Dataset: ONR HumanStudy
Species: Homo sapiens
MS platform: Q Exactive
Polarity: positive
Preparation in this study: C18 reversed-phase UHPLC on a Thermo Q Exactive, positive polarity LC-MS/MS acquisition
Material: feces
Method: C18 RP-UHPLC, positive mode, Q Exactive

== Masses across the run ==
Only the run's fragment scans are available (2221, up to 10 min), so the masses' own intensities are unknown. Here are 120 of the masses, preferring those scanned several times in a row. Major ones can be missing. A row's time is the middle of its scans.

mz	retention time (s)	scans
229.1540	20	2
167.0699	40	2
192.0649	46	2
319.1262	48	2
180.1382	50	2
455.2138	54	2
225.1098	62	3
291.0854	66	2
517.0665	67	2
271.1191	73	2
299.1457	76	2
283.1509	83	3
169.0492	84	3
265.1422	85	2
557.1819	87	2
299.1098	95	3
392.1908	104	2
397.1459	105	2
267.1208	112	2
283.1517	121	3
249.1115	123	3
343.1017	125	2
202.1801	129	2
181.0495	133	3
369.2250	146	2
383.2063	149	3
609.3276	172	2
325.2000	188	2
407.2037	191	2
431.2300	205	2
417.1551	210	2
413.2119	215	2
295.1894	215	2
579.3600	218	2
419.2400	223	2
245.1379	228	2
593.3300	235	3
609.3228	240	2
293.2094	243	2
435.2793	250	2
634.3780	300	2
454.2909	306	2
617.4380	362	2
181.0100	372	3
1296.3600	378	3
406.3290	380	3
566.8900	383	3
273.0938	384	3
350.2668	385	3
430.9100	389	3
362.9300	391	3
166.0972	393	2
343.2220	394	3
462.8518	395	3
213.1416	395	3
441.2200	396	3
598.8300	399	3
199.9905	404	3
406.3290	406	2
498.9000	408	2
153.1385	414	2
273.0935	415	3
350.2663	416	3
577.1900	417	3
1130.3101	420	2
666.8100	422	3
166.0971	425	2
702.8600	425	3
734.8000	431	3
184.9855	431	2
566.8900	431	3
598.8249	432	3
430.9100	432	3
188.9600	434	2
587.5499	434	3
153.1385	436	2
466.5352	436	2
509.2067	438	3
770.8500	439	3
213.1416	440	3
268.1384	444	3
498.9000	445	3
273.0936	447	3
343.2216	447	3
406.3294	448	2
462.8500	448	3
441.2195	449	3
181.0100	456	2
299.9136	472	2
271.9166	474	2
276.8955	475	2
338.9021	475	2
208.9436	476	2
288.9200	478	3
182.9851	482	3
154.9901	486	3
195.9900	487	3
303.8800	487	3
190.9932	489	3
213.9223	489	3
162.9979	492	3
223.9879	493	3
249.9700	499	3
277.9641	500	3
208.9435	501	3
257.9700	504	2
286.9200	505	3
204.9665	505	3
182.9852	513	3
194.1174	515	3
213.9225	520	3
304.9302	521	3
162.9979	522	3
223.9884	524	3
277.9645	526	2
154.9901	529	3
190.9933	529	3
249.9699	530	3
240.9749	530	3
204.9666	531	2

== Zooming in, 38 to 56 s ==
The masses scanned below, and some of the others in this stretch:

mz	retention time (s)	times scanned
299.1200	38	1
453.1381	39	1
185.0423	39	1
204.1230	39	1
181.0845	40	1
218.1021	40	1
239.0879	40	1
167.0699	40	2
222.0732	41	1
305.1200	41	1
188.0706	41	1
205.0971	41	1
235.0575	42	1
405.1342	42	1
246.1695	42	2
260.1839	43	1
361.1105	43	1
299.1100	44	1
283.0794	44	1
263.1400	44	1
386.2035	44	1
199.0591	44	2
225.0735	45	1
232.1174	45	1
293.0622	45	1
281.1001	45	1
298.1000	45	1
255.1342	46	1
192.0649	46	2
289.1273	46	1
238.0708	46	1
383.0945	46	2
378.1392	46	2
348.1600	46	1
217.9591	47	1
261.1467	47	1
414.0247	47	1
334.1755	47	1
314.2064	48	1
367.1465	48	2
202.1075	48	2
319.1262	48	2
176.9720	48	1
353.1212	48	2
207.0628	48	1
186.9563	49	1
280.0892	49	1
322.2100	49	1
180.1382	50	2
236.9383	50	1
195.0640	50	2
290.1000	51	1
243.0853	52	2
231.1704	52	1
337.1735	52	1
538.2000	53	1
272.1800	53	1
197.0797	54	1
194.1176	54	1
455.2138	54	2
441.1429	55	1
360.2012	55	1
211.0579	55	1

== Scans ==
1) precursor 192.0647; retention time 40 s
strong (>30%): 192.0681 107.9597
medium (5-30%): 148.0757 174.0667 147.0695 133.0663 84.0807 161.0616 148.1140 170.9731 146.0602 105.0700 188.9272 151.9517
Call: Losses from the precursor: CO2 to 148.0757, CH2O2 to 146.0602. Low-mass fragments fit 105.0700 C8H9+, 84.0807 C5H10N+. No formula scored well. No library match.

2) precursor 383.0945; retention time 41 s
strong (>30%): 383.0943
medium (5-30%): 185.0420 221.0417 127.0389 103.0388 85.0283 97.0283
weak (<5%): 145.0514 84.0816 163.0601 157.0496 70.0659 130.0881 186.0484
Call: Losses from the precursor: C6H10O5 to 221.0417. Low-mass fragments fit 103.0388 C4H7O3+, 85.0283 C4H5O2+, 84.0816 C5H10N+, 70.0659 C4H8N+. No formula scored well. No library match.

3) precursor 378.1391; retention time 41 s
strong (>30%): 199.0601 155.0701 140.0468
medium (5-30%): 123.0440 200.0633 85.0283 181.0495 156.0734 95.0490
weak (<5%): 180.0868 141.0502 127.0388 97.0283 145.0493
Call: Glucosyringic acid, COc1cc(C(=O)O)cc(OC)c1OC1OC(CO)C(O)C(O)C1O or a close isomer (C15H20O10, [M+NH4]+). Class: Tannins.
Peak assignments: 199.0601: C9H11O5+ | 181.0495: C9H9O4+ | 180.0868: C6H14NO5+ | 155.0701: C8H11O3+ | 140.0468: C7H8O3+• | 127.0388: C6H7O3+ | 123.0440: C7H7O2+ | 95.0490: C6H7O+ | 85.0283: C4H5O2+
Chance of each structure for C15H20O10 [M+NH4]+: 0.40 Glucosyringic acid, COc1cc(C(=O)O)cc(OC)c1OC1OC(CO)C(O)C(O)C1O | 0.12 Benzoic acid + 1O, 2MeO, O-Hex, COc1cc(C(=O)OC2OC(CO)C(O)C(O)C2O)cc(OC)c1O | 0.48 not listed

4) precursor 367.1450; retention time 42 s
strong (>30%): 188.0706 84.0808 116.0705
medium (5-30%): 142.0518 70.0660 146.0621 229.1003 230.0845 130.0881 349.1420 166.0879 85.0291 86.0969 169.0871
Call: Low-mass fragments fit 116.0705 C5H10NO2+, 86.0969 C5H12N+, 85.0291 C4H5O2+, 84.0808 C5H10N+, 70.0660 C4H8N+. No formula scored well. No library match.

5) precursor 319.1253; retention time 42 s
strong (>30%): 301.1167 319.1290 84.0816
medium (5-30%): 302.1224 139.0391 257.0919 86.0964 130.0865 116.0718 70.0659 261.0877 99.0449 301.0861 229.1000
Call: Low-mass fragments fit 99.0449 C5H7O2+, 86.0964 C5H12N+, 84.0816 C5H10N+, 70.0659 C4H8N+. Ranked ion formulas (unconfirmed): C14H20N2NaO5+ 0.31. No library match.

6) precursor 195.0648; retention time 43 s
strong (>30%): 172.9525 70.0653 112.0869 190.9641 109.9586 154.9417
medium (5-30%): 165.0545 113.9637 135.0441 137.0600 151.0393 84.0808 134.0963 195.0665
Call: Losses from the precursor: CH2O to 165.0545, C2H4O2 to 135.0441. No formula scored well. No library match.

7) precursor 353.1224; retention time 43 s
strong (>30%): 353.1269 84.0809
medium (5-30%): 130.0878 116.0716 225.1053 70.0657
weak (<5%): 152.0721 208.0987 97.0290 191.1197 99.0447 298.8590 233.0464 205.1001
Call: Low-mass fragments fit 116.0716 C5H10NO2+, 99.0447 C5H7O2+, 97.0290 C5H5O2+, 84.0809 C5H10N+, 70.0657 C4H8N+. No formula scored well. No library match.

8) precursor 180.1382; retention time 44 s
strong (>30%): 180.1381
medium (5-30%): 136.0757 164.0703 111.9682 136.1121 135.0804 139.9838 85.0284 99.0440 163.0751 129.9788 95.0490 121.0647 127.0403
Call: Best ion formula, uncertain: C11H18NO+.

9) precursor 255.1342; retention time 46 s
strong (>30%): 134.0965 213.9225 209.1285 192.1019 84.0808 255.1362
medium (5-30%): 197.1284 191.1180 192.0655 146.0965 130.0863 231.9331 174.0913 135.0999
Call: Best ion formula, uncertain: C12H19N2O4+. This ion alone may not settle the call.
Peak assignments: 255.1362: precursor | 209.1285: C11H17N2O2+ | 197.1284: C10H17N2O2+ | 192.1019: C11H14NO2+ | 192.0655: C10H10NO3+ | 191.1180: C11H15N2O+ | 174.0913: C11H12NO+ | 146.0965: C10H12N+ | 134.0965: C9H12N+ | 130.0863: C6H12NO2+ | 84.0808: C5H10N+

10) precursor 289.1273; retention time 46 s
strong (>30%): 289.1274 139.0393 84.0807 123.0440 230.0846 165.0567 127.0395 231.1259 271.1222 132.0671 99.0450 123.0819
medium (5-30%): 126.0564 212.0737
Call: Low-mass fragments fit 127.0395 C6H7O3+, 99.0450 C5H7O2+, 84.0807 C5H10N+. No formula scored well. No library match.

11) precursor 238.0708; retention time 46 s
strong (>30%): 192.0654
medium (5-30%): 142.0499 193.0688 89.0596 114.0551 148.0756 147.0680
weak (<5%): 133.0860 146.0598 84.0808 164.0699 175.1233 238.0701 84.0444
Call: C11H12NO5+; most likely C11H11NO5 as [M+H]+. No structure assigned.
Peak assignments: 238.0701: precursor | 192.0654: C10H10NO3+ | 164.0699: C9H10NO2+ | 148.0756: C9H10NO+ | 146.0598: C9H8NO+ | 142.0499: C6H8NO3+ | 114.0551: C5H8NO2+

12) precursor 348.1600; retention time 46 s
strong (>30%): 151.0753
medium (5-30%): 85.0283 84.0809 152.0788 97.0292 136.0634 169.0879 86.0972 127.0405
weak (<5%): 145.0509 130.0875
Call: Low-mass fragments fit 97.0292 C5H5O2+, 86.0972 C5H12N+, 85.0283 C4H5O2+, 84.0809 C5H10N+. No formula scored well. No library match.

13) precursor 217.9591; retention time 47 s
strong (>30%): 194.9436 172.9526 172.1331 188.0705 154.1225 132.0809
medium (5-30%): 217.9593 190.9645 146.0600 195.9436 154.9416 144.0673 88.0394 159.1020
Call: Reads as iron adduct ion (FeC8H6N2S+).

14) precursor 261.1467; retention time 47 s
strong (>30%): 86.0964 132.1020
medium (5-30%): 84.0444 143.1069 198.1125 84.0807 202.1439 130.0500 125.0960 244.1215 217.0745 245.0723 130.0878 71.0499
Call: C11H21N2O5+; most likely C11H20N2O5 as [M+H]+. No structure assigned.
Peak assignments: 202.1439: C10H20NO3+ | 198.1125: C10H16NO3+ | 143.1069: C8H15O2+ | 132.1020: C6H14NO2+ | 130.0500: C5H8NO3+ | 86.0964: C5H12N+ | 84.0807: C5H10N+ | 84.0444: C4H6NO+ | 71.0499: C4H7O+

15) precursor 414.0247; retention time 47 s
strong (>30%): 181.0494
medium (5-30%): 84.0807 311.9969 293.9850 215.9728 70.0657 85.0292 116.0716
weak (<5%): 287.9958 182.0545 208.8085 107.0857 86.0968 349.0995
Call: Low-mass fragments fit 116.0716 C5H10NO2+, 85.0292 C4H5O2+, 84.0807 C5H10N+, 70.0657 C4H8N+. Ranked ion formulas (unconfirmed): C17H13NNaO8S+ 0.14. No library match.

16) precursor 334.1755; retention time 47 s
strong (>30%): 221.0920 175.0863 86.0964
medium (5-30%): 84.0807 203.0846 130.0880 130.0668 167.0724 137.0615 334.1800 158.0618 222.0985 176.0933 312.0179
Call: C17H24N3O4+; most likely C17H23N3O4 as [M+H]+. No structure assigned.
Peak assignments: 334.1800: precursor | 222.0985: C11H14N2O3+• | 221.0920: C11H13N2O3+ | 203.0846: C16H11+ | 176.0933: C10H12N2O+• | 175.0863: C10H11N2O+ | 167.0724: C12H9N+• | 86.0964: C5H12N+ | 84.0807: C5H10N+
Chance of each structure for C17H23N3O4 [M+H]+: 0.11 CC(C)CC(N)C(=O)NC(CC1C(=O)Nc2ccccc21)C(=O)O (in silico) | 0.89 not listed

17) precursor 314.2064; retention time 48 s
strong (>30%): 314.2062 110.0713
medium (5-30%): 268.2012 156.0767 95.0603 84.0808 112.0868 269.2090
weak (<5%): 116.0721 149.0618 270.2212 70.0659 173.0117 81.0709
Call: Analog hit: a known compound | CCCCCCCCC(=O)NC(Cc1c[nH]cn1)C(=O)O | [M+H]+ | delta +18.0106 | +H2O. Ion formula C15H28N3O4+. The formula is firmer than the structure.
Peak assignments: 314.2062: precursor | 268.2012: C14H26N3O2+ | 156.0767: C6H10N3O2+ | 112.0868: C5H10N3+ | 110.0713: C5H8N3+ | 95.0603: C5H7N2+ | 84.0808: C5H10N+ | 81.0709: C6H9+ | 70.0659: C4H8N+

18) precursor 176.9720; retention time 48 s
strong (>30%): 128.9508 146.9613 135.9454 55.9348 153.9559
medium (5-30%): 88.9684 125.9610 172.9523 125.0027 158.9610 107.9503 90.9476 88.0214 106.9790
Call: Reads as inorganic or metal-containing ion.

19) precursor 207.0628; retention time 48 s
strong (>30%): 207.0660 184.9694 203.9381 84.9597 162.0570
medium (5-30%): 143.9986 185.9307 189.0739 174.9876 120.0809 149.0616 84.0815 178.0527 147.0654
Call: No formula scored well. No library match.

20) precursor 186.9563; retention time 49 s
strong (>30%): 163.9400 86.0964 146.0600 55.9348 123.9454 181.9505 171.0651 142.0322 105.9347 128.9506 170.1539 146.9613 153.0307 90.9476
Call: Reads as iron adduct ion (FeC4H5NO4+). A better scan would help confirm this.

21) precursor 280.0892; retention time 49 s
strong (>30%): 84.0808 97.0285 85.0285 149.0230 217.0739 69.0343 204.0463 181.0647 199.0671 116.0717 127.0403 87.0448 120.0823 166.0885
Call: Low-mass fragments fit 87.0448 C4H7O2+, 85.0285 C4H5O2+, 84.0808 C5H10N+, 69.0343 C4H5O+. No formula scored well. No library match.

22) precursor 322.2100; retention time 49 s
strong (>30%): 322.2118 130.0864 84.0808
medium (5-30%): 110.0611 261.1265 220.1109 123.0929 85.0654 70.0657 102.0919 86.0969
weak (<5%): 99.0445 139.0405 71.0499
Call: Low-mass fragments fit 110.0611 C6H8NO+, 102.0919 C5H12NO+, 86.0969 C5H12N+, 85.0654 C5H9O+, 84.0808 C5H10N+, 71.0499 C4H7O+, 70.0657 C4H8N+. No formula scored well. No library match.

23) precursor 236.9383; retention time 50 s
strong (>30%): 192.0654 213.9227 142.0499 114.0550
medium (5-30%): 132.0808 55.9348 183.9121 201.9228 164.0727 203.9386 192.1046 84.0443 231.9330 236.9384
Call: Reads as iron adduct ion (FeC4H7NO5S+).

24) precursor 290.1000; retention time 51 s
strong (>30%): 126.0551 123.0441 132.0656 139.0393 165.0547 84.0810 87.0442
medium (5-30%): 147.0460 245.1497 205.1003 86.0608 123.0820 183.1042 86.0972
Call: C15H16NO5+; most likely C15H15NO5 as [M+H]+. No structure assigned. A better scan would help confirm this.
Peak assignments: 183.1042: C13H13N+• | 165.0547: C9H9O3+ | 139.0393: C7H7O3+ | 132.0656: C5H10NO3+ | 126.0551: C6H8NO2+ | 123.0441: C7H7O2+ | 87.0442: C4H7O2+ | 86.0608: C4H8NO+ | 84.0810: C5H10N+
Chance of each structure for C15H15NO5 [M+H]+: 0.28 Cc1c(O)c(=O)ccn1C(Cc1ccc(O)cc1)C(=O)O | 0.07 Cc1cc(O)cc(=O)n1C(Cc1ccc(O)cc1)C(=O)O (in silico) | 0.65 not listed

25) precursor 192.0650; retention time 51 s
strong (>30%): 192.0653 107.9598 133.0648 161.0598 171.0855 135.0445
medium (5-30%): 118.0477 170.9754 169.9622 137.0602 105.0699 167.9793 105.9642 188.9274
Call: Best ion formula, uncertain: C10H10NO3+. Much of the strong signal is not assigned to this ion.

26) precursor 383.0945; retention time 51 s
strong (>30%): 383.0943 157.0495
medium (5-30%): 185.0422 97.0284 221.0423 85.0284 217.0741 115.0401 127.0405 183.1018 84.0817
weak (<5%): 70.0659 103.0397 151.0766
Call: Comes out with scan 3, and together they fit one molecule, C15H20O10, as [M+NH4]+ there and [M+Na]+ here. Without that clue: Losses from the precursor: C6H10O5 to 221.0423. Low-mass fragments fit 103.0397 C4H7O3+, 85.0284 C4H5O2+, 84.0817 C5H10N+, 70.0659 C4H8N+. No formula scored well. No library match.

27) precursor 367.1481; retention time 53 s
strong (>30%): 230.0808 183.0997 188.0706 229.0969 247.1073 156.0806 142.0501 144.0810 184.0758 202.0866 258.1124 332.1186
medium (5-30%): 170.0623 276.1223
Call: Low-mass fragments fit 156.0806 C11H10N+, 144.0810 C10H10N+, 142.0501 C6H8NO3+. No formula scored well. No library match.

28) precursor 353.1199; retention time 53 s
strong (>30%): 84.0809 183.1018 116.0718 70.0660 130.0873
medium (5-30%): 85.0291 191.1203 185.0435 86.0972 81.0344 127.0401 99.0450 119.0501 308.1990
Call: Low-mass fragments fit 130.0873 C6H12NO2+, 99.0450 C5H7O2+, 86.0972 C5H12N+, 85.0291 C4H5O2+, 84.0809 C5H10N+, 81.0344 C5H5O+, 70.0660 C4H8N+. No formula scored well. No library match.

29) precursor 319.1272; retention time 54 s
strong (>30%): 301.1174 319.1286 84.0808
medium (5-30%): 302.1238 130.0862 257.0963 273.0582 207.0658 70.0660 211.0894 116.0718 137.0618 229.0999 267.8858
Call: Losses from the precursor: H2O to 301.1174. Ranked ion formulas (unconfirmed): C16H19N2O5+ 0.51. The first would be C16H18N2O5 as [M+H]+. Under C16H19N2O5+: assigned ions: 301.1174 C16H17N2O4+, 207.0658 C11H11O4+, 130.0862 C6H12NO2+, 84.0808 C5H10N+, 70.0660 C4H8N+. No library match.

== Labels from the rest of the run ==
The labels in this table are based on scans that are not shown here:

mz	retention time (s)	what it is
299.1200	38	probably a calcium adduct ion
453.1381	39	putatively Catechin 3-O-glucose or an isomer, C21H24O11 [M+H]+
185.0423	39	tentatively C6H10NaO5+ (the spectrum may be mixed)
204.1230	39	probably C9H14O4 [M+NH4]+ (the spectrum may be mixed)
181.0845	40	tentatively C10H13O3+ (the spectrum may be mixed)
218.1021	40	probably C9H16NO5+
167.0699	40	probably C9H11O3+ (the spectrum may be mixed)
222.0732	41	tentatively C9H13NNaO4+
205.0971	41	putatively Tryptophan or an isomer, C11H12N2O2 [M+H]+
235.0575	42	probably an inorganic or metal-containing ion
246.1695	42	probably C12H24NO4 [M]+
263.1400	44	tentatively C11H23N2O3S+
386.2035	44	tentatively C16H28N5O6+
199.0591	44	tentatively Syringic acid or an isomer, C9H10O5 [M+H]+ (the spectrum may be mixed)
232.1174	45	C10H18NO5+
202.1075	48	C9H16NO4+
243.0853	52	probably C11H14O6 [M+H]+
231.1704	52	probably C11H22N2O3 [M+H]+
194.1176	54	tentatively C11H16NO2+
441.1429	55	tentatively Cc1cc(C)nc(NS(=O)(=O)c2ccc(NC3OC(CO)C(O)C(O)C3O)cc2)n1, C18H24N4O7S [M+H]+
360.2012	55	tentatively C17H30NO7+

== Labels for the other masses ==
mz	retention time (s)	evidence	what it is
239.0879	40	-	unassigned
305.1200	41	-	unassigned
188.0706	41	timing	probably [M+H-NH3]+ of the molecule that gives 205.0971 (putatively Tryptophan or an isomer)
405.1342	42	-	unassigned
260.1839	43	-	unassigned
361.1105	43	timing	probably [M+H]+ of the molecule that gives 378.1392 (Glucosyringic acid or an isomer)
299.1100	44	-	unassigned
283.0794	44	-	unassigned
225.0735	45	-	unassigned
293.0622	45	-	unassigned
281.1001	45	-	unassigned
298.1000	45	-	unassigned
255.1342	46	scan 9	tentatively C12H19N2O4+
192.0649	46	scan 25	tentatively C10H10NO3+ (the spectrum may be mixed)
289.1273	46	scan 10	unassigned
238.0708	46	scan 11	probably C11H11NO5 [M+H]+
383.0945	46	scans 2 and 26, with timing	probably [M+Na]+ of the molecule that gives 378.1392 (Glucosyringic acid or an isomer)
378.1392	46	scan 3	Glucosyringic acid or an isomer, C15H20O10 [M+NH4]+
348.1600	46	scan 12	unassigned
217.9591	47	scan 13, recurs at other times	probably an iron adduct ion (perhaps background, or a peak's tail)
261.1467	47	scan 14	probably C11H20N2O5 [M+H]+
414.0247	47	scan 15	unassigned
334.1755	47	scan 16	probably C17H23N3O4 [M+H]+
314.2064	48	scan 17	C15H28N3O4+
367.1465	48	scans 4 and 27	unassigned
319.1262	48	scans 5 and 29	unassigned
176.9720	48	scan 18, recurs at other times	probably an inorganic or metal-containing ion (perhaps background, or a peak's tail)
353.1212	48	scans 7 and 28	unassigned
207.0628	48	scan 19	unassigned
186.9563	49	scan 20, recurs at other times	probably an iron adduct ion (perhaps background, or a peak's tail)
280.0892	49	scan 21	unassigned
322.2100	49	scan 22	unassigned
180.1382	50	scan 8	tentatively C11H18NO+
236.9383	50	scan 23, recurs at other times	probably an iron adduct ion (perhaps background, or a peak's tail)
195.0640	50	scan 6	unassigned
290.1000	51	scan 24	probably C15H15NO5 [M+H]+
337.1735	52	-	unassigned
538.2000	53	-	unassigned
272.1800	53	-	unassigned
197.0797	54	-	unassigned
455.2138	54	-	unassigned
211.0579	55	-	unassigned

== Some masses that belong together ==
- At 41 s, 2 masses probably come from one molecule, putatively Tryptophan or an isomer (C11H12N2O2): 205.0971 [M+H]+ and 188.0706 [M+H-NH3]+.
- At 46 s, 3 masses probably come from one molecule, Glucosyringic acid or an isomer (C15H20O10): 378.1392 [M+NH4]+, 361.1105 [M+H]+ and 383.0945 [M+Na]+.